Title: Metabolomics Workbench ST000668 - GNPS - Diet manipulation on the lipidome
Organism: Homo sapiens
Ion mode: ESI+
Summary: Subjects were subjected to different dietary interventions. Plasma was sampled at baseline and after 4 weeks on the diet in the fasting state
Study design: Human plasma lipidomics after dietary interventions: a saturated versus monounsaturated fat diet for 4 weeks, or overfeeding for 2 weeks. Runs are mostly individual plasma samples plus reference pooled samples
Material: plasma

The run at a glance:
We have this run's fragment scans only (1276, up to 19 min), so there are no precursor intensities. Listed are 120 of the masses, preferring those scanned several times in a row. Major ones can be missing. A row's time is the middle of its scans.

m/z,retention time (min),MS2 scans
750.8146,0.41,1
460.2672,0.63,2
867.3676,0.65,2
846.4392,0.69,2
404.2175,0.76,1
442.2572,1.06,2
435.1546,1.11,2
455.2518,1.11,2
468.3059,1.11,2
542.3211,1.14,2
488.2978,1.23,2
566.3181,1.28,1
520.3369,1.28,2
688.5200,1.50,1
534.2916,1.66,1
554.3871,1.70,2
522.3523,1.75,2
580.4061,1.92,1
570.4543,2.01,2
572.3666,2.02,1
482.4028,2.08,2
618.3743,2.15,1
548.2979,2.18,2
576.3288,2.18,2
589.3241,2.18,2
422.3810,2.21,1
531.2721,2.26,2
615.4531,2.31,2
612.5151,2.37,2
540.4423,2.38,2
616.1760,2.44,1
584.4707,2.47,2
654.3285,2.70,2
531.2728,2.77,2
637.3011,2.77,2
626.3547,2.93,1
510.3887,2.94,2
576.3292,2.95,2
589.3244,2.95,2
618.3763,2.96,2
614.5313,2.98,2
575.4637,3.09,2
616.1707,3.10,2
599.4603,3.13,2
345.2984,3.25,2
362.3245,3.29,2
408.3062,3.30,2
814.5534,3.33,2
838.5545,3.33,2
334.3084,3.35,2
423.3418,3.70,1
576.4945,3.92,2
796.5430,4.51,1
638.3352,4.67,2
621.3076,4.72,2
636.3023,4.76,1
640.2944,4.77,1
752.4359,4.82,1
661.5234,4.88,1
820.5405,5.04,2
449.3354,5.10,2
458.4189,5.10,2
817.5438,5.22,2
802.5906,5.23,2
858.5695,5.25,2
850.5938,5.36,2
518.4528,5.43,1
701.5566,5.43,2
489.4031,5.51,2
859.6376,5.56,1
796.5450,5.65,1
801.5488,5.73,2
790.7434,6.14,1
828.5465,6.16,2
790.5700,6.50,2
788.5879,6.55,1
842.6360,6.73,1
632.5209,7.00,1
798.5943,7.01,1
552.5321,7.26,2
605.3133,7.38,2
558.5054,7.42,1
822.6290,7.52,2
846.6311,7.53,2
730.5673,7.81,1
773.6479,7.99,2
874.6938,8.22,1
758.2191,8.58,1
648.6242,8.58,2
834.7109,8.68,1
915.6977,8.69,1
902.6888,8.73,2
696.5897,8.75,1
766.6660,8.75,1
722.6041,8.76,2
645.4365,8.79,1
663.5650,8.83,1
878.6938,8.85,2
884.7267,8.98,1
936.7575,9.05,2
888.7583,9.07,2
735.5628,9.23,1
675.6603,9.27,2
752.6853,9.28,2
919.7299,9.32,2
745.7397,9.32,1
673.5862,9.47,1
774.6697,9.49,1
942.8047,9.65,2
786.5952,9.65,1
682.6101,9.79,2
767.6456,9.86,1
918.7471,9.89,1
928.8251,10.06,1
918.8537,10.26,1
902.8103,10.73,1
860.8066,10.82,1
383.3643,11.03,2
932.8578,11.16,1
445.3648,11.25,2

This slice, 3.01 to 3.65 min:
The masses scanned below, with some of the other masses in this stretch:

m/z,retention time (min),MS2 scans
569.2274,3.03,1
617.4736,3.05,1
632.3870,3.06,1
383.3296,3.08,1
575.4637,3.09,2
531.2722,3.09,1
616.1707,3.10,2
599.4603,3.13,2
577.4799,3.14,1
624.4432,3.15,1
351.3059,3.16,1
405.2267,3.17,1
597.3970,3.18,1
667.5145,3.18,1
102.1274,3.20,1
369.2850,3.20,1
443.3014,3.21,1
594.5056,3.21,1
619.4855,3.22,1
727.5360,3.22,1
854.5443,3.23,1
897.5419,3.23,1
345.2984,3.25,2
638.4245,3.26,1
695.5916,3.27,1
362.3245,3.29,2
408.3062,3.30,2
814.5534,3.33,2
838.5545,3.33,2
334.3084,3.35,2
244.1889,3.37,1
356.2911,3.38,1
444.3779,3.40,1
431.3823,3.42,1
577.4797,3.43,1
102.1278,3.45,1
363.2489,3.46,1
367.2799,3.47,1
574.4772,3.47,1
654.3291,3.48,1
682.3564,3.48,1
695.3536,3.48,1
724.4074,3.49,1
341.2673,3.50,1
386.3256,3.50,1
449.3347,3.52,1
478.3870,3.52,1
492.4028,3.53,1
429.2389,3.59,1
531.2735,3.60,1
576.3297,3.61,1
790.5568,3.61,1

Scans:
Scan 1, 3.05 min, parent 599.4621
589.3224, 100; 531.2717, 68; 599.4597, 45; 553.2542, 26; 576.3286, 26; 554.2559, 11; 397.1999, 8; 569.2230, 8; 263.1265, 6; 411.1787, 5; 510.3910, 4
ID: Best ion formula, uncertain: C36H64NaO5+. Another ion of the same compound would help confirm this. Much of the strong signal is not assigned to this ion.

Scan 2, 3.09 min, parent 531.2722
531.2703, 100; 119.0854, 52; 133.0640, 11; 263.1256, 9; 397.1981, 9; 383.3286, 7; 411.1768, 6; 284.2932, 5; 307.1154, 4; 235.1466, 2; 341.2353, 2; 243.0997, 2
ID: Best ion formula, uncertain: C33H39O6+. Another ion of the same compound would help confirm this. (p = 0.56).
Annotated peaks: m/z 119.0854 C9H11+; m/z 133.0640 C9H9O+; m/z 235.1466 C18H19+; m/z 263.1256 C15H19O4+; m/z 307.1154 C16H19O6+; m/z 397.1981 C24H29O5+ loss of C9H10O; m/z 411.1768 C24H27O6+ loss of C9H12; m/z 531.2703 C33H39O6+ precursor

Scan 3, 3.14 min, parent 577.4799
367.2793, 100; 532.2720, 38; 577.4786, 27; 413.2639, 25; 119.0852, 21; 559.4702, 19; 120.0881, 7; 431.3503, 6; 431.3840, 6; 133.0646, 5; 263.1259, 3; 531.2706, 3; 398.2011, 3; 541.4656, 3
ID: Best ion formula, uncertain: C36H65O5+. A better scan would help confirm this. Much of the strong signal is not assigned to this ion.

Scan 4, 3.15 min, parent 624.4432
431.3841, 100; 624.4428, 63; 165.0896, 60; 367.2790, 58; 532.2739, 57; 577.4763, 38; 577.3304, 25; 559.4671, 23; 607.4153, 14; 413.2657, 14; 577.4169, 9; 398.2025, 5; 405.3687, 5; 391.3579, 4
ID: The ion is C35H62NO8+. A better scan would help confirm this.

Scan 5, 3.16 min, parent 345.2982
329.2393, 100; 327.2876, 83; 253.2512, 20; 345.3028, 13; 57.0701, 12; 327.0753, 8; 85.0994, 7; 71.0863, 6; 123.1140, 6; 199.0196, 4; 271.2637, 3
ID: The ion is C20H41O4+. (p = 1.00). Class: Glycerolipids.
Annotated peaks: m/z 57.0701 C4H9+; m/z 253.2512 C17H33O+ loss of C3H8O3; m/z 327.2876 C20H39O3+ loss of H2O; m/z 345.3028 C20H41O4+ precursor

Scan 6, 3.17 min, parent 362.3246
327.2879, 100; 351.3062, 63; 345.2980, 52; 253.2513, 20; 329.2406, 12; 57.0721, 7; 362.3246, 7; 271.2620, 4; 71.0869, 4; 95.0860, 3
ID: Probably MG 17:0, C20H40O4, as [M+NH4]+. (p = 0.80).
Annotated peaks: m/z 253.2513 C17H33O+; m/z 271.2620 C17H35O2+ loss of C3H9NO2; m/z 327.2879 C20H39O3+ loss of H2O + NH3; m/z 345.2980 C20H41O4+ loss of NH3; m/z 362.3246 C20H44NO4+ precursor

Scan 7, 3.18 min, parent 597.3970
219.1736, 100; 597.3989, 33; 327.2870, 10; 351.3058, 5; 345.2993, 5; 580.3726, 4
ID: [M+NH4]+ of C34H49N3O5; best candidate, uncertain: Cn1c(=O)n(Cc2cc(C(C)(C)C)c(O)c(C(C)(C)C)c2)c(=O)n(Cc2cc(C(C)(C)C)c(O)c(C(C)(C)C)c2)c1=O. A better scan would help confirm this. (p = 0.59).
Ranked candidates for C34H49N3O5 [M+NH4]+: Cn1c(=O)n(Cc2cc(C(C)(C)C)c(O)c(C(C)(C)C)c2)c(=O)n(Cc2cc(C(C)(C)C)c(O)c(C(C)(C)C)c2)c1=O: 0.59; other: 0.41
Annotated peaks: m/z 219.1736 C15H23O+; m/z 597.3989 C34H53N4O5+ precursor

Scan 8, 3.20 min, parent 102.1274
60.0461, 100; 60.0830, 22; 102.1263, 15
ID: Best ion formula, uncertain: C6H16N+. Much of the strong signal is not assigned to this ion.

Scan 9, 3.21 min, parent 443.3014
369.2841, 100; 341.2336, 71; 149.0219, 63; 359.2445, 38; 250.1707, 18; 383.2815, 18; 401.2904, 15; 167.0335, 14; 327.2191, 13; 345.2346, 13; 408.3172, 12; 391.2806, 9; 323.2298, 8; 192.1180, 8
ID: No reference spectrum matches. No confident formula. Mass differences fit C2H2O to 401.2904, C2H4O2 to 383.2815.

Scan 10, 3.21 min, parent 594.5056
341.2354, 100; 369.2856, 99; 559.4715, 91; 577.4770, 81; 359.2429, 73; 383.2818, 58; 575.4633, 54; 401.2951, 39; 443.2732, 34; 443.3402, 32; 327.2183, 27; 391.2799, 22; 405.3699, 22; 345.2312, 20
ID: Best ion formula, uncertain: C36H68NO5+.

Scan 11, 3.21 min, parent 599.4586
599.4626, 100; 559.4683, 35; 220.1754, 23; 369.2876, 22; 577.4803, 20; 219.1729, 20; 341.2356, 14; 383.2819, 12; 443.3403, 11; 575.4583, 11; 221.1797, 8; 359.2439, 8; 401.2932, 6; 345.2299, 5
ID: Best ion formula, uncertain: C36H64NaO5+. Another ion of the same compound would help confirm this.

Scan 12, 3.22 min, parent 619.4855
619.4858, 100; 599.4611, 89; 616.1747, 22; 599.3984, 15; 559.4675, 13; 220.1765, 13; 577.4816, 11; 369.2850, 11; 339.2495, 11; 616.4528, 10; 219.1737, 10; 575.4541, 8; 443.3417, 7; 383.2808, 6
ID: Best ion formula, uncertain: C36H68NaO6+. Another ion of the same compound would help confirm this.

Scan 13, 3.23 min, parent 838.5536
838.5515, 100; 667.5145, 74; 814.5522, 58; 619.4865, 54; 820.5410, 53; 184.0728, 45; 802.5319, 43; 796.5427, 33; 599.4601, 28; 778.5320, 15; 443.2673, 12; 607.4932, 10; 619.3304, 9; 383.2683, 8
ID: The ion is C46H81NO10P+. (p = 0.90). Class: Glycerophospholipids.
Annotated peaks: m/z 184.0728 C5H15NO4P+; m/z 383.2683 C22H40O3P+; m/z 443.2673 C27H40O3P+; m/z 607.4932 C37H67O6+; m/z 619.4865 C38H68O4P+; m/z 778.5320 C44H77NO8P+ loss of C2H4O2; m/z 796.5427 C44H79NO9P+ loss of C2H2O; m/z 802.5319 C46H77NO8P+ loss of 2 H2O; m/z 838.5515 C46H81NO10P+ precursor

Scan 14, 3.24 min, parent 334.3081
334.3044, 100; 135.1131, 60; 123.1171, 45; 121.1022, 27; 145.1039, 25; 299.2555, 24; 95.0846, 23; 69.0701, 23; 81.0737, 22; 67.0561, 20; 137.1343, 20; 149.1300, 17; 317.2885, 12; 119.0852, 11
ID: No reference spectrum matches. No confident formula. Small ions: 123.1171 C9H15+, 119.0852 C9H11+, 95.0846 C7H11+, 69.0701 C5H9+.

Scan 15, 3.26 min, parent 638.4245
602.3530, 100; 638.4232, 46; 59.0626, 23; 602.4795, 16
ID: Best ion formula, uncertain: C36H56N5O5+. Another ion of the same compound would help confirm this. Much of the strong signal is not assigned to this ion.

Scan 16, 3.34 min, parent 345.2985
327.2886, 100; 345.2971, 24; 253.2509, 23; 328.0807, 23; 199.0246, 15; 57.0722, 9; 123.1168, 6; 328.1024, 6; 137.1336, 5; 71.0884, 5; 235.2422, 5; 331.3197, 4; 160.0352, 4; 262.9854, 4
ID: Elutes with scan 6, and together they fit one molecule, C20H40O4, as [M+NH4]+ there and [M+H]+ here. The ion is then C20H41O4+.
Annotated peaks: m/z 123.1168 C9H15+; m/z 235.2422 C17H31+; m/z 253.2509 C17H33O+ loss of C3H8O3; m/z 327.2886 C20H39O3+ loss of H2O; m/z 345.2971 C20H41O4+ precursor

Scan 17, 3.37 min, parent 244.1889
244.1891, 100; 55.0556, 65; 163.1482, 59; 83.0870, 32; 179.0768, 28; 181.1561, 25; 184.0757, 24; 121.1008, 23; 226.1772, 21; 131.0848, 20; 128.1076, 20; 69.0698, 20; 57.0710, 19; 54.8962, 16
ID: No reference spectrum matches. No confident formula. Small ions: 69.0698 C5H9+.

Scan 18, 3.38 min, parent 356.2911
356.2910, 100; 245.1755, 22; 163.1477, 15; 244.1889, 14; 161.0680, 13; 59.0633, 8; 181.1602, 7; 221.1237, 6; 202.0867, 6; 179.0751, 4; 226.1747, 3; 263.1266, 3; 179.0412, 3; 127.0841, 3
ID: Best ion formula, uncertain: C22H39NNaO+. Another ion of the same compound would help confirm this.

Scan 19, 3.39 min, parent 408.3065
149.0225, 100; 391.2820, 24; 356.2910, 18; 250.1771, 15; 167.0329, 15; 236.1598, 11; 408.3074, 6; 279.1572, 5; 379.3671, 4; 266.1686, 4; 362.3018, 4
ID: Ion C24H42NO4+, likely [M+NH4]+ of C24H38O4; structure open. (p = 0.84). Class: Benzene and substituted derivatives.
Annotated peaks: m/z 149.0225 C8H5O3+; m/z 167.0329 C8H7O4+; m/z 279.1572 C16H23O4+ loss of C8H19N; m/z 391.2820 C24H39O4+ loss of NH3; m/z 408.3074 C24H42NO4+ precursor

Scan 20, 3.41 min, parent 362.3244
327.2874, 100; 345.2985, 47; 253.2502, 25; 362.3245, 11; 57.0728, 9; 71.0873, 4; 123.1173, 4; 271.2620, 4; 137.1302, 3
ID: Probably MG 17:0, C20H40O4, as [M+NH4]+. (p = 0.83).
Annotated peaks: m/z 123.1173 C9H15+; m/z 327.2874 C20H39O3+ loss of H2O + NH3; m/z 345.2985 C20H41O4+ loss of NH3; m/z 362.3245 C20H44NO4+ precursor

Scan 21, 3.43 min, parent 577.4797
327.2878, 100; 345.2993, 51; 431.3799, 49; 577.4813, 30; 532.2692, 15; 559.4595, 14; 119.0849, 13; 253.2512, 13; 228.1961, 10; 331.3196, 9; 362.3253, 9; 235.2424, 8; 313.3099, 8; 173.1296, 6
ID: Best ion formula, uncertain: C36H65O5+. (p = 0.80).
Annotated peaks: m/z 119.0849 C9H11+; m/z 235.2424 C17H31+; m/z 253.2512 C17H33O+; m/z 313.3099 C20H41O2+; m/z 327.2878 C20H39O3+; m/z 331.3196 C20H43O3+; m/z 345.2993 C20H41O4+; m/z 577.4813 C36H65O5+ precursor

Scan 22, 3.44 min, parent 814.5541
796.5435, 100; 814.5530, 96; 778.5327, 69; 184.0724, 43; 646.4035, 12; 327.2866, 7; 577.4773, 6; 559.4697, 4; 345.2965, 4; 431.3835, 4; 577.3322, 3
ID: Best ion formula, uncertain: C44H81NO10P+. (p = 0.83). Class: Glycerophospholipids.
Annotated peaks: m/z 184.0724 C5H15NO4P+; m/z 327.2866 C20H39O3+; m/z 559.4697 C36H63O4+; m/z 646.4035 C33H61NO9P+ loss of C11H20O; m/z 778.5327 C44H77NO8P+ loss of 2 H2O; m/z 796.5435 C44H79NO9P+ loss of H2O; m/z 814.5530 C44H81NO10P+ precursor

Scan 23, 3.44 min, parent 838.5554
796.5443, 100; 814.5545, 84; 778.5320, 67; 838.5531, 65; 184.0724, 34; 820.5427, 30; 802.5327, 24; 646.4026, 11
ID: Probably PC 38:6;O2, C46H80NO10P, as [M+H]+. (p = 0.78).
Annotated peaks: m/z 184.0724 C5H15NO4P+; m/z 646.4026 C33H61NO9P+ loss of C13H20O; m/z 778.5320 C44H77NO8P+ loss of C2H4O2; m/z 796.5443 C44H79NO9P+ loss of C2H2O; m/z 802.5327 C46H77NO8P+ loss of 2 H2O; m/z 820.5427 C46H79NO9P+ loss of H2O; m/z 838.5531 C46H81NO10P+ precursor

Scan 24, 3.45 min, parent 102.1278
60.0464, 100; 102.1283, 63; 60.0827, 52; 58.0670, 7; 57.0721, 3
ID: Best ion formula, uncertain: C6H16N+. Much of the strong signal is not assigned to this ion.

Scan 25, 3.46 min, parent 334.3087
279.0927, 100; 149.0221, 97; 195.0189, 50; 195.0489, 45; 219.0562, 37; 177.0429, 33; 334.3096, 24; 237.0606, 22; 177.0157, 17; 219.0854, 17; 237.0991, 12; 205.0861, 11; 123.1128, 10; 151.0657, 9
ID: Best ion formula, uncertain: C22H40NO+. A better scan would help confirm this. Much of the strong signal is not assigned to this ion.

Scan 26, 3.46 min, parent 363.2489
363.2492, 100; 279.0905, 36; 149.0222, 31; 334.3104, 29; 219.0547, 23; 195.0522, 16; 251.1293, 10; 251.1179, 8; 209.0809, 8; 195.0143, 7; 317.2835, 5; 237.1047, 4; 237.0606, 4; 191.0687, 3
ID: The ion is C20H36NaO4+. Another ion of the same compound would help confirm this.

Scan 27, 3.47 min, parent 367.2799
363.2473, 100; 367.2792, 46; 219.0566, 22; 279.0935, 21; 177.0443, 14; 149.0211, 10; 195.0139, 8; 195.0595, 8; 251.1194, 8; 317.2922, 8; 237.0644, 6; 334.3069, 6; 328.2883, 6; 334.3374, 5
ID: The ion is C20H40NaO4+. Another ion of the same compound would help confirm this. Much of the strong signal is not assigned to this ion.

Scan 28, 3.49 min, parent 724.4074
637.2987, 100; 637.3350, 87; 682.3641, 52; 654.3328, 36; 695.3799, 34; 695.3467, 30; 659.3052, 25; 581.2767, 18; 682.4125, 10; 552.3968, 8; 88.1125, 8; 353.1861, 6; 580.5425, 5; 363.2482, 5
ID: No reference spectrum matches. No confident formula. Mass differences fit C3H6 to 682.3641. Small ions: 88.1125 C5H14N+.

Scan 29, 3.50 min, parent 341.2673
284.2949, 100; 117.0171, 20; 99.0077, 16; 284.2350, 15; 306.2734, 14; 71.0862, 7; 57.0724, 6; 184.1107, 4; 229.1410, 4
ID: Ion C20H37O4+, likely [M+H]+ of C20H36O4; structure open. Much of the strong signal is not assigned to this ion.

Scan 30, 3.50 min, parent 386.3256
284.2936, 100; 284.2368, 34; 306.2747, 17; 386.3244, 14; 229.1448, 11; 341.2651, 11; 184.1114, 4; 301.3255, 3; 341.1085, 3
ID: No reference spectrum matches. Ranked ion formulas (unconfirmed): C22H44NO4+ 0.56. Top candidate: [M+H]+ of C22H43NO4. If C22H44NO4+: assigned ions: 284.2936 C18H38NO+, 284.2368 C20H30N+.

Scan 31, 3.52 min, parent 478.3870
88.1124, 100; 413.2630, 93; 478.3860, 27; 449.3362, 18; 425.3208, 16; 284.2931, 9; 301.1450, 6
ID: Best ion formula, uncertain: C29H52NO4+. A better scan would help confirm this. Much of the strong signal is not assigned to this ion.

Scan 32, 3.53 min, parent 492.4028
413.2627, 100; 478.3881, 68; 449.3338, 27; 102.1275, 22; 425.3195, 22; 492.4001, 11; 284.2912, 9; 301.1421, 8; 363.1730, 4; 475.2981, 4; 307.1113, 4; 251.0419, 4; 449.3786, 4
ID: Best ion formula, uncertain: C30H54NO4+. A better scan would help confirm this. Much of the strong signal is not assigned to this ion.

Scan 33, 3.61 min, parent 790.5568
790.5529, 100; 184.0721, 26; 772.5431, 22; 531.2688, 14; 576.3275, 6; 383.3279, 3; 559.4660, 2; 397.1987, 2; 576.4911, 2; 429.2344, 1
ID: Ion C42H81NO10P+, likely [M+H]+ of C42H80NO10P; structure open. (p = 0.77). Class: Glycerophospholipids.
Annotated peaks: m/z 184.0721 C5H15NO4P+; m/z 383.3279 C27H43O+; m/z 576.3275 C28H51NO9P+; m/z 772.5431 C42H79NO9P+ loss of H2O; m/z 790.5529 C42H81NO10P+ precursor

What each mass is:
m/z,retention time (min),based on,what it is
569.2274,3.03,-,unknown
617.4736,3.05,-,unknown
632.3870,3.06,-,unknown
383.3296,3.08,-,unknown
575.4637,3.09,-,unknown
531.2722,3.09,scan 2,tentatively C33H39O6+
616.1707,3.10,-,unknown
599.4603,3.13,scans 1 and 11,tentatively C36H64NaO5+ (the spectrum may be mixed)
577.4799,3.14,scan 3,tentatively C36H65O5+ (the spectrum may be mixed)
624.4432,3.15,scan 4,probably C35H62NO8+
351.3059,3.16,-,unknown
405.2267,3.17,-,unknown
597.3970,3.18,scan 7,"tentatively Cn1c(=O)n(Cc2cc(C(C)(C)C)c(O)c(C(C)(C)C)c2)c(=O)n(Cc2cc(C(C)(C)C)c(O)c(C(C)(C)C)c2)c1=O, C34H49N3O5 [M+NH4]+, usually a lab contaminant"
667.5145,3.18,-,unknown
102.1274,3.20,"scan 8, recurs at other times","tentatively C6H16N+ (the spectrum may be mixed) (perhaps background, or a peak's tail)"
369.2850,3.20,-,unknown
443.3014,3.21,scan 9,unknown
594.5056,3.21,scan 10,tentatively C36H68NO5+
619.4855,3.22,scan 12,tentatively C36H68NaO6+
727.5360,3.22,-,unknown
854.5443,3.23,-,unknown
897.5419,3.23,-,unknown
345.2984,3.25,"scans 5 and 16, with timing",probably [M+H]+ of the molecule that gives 362.3245 (likely MG 17:0)
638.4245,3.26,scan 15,tentatively C36H56N5O5+ (the spectrum may be mixed)
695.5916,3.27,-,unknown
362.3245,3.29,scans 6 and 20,"likely MG 17:0, C20H40O4 [M+NH4]+"
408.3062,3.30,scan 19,probably C24H38O4 [M+NH4]+
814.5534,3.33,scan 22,tentatively C44H81NO10P+
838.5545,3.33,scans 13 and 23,"likely PC 38:6;O2, C46H80NO10P [M+H]+"
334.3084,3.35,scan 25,tentatively C22H40NO+ (the spectrum may be mixed)
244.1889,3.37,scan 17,unknown
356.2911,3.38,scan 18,tentatively C22H39NNaO+
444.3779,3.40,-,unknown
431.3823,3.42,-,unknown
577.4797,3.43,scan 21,tentatively C36H65O5+
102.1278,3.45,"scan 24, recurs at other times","tentatively C6H16N+ (the spectrum may be mixed) (perhaps background, or a peak's tail)"
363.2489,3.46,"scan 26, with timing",probably [M+Na]+ of the molecule that gives 341.2673 (C20H36O4)
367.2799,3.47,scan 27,probably C20H40NaO4+ (the spectrum may be mixed)
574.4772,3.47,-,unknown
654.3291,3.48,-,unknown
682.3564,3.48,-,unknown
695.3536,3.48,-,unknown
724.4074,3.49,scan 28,unknown
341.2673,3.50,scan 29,probably C20H36O4 [M+H]+ (the spectrum may be mixed)
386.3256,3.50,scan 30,unknown
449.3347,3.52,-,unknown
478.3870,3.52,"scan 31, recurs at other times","tentatively C29H52NO4+ (the spectrum may be mixed) (perhaps background, or a peak's tail)"
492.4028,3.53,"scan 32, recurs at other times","tentatively C30H54NO4+ (the spectrum may be mixed) (perhaps background, or a peak's tail)"
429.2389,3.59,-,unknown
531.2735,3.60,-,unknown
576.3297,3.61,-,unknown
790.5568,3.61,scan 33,probably C42H80NO10P [M+H]+

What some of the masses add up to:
- At 3.29 min, 2 masses probably come from one molecule, likely MG 17:0 (C20H40O4): 362.3245 [M+NH4]+ and 345.2984 [M+H]+.
- At 3.50 min, 2 masses probably come from one molecule, C20H36O4: 341.2673 [M+H]+ and 363.2489 [M+Na]+.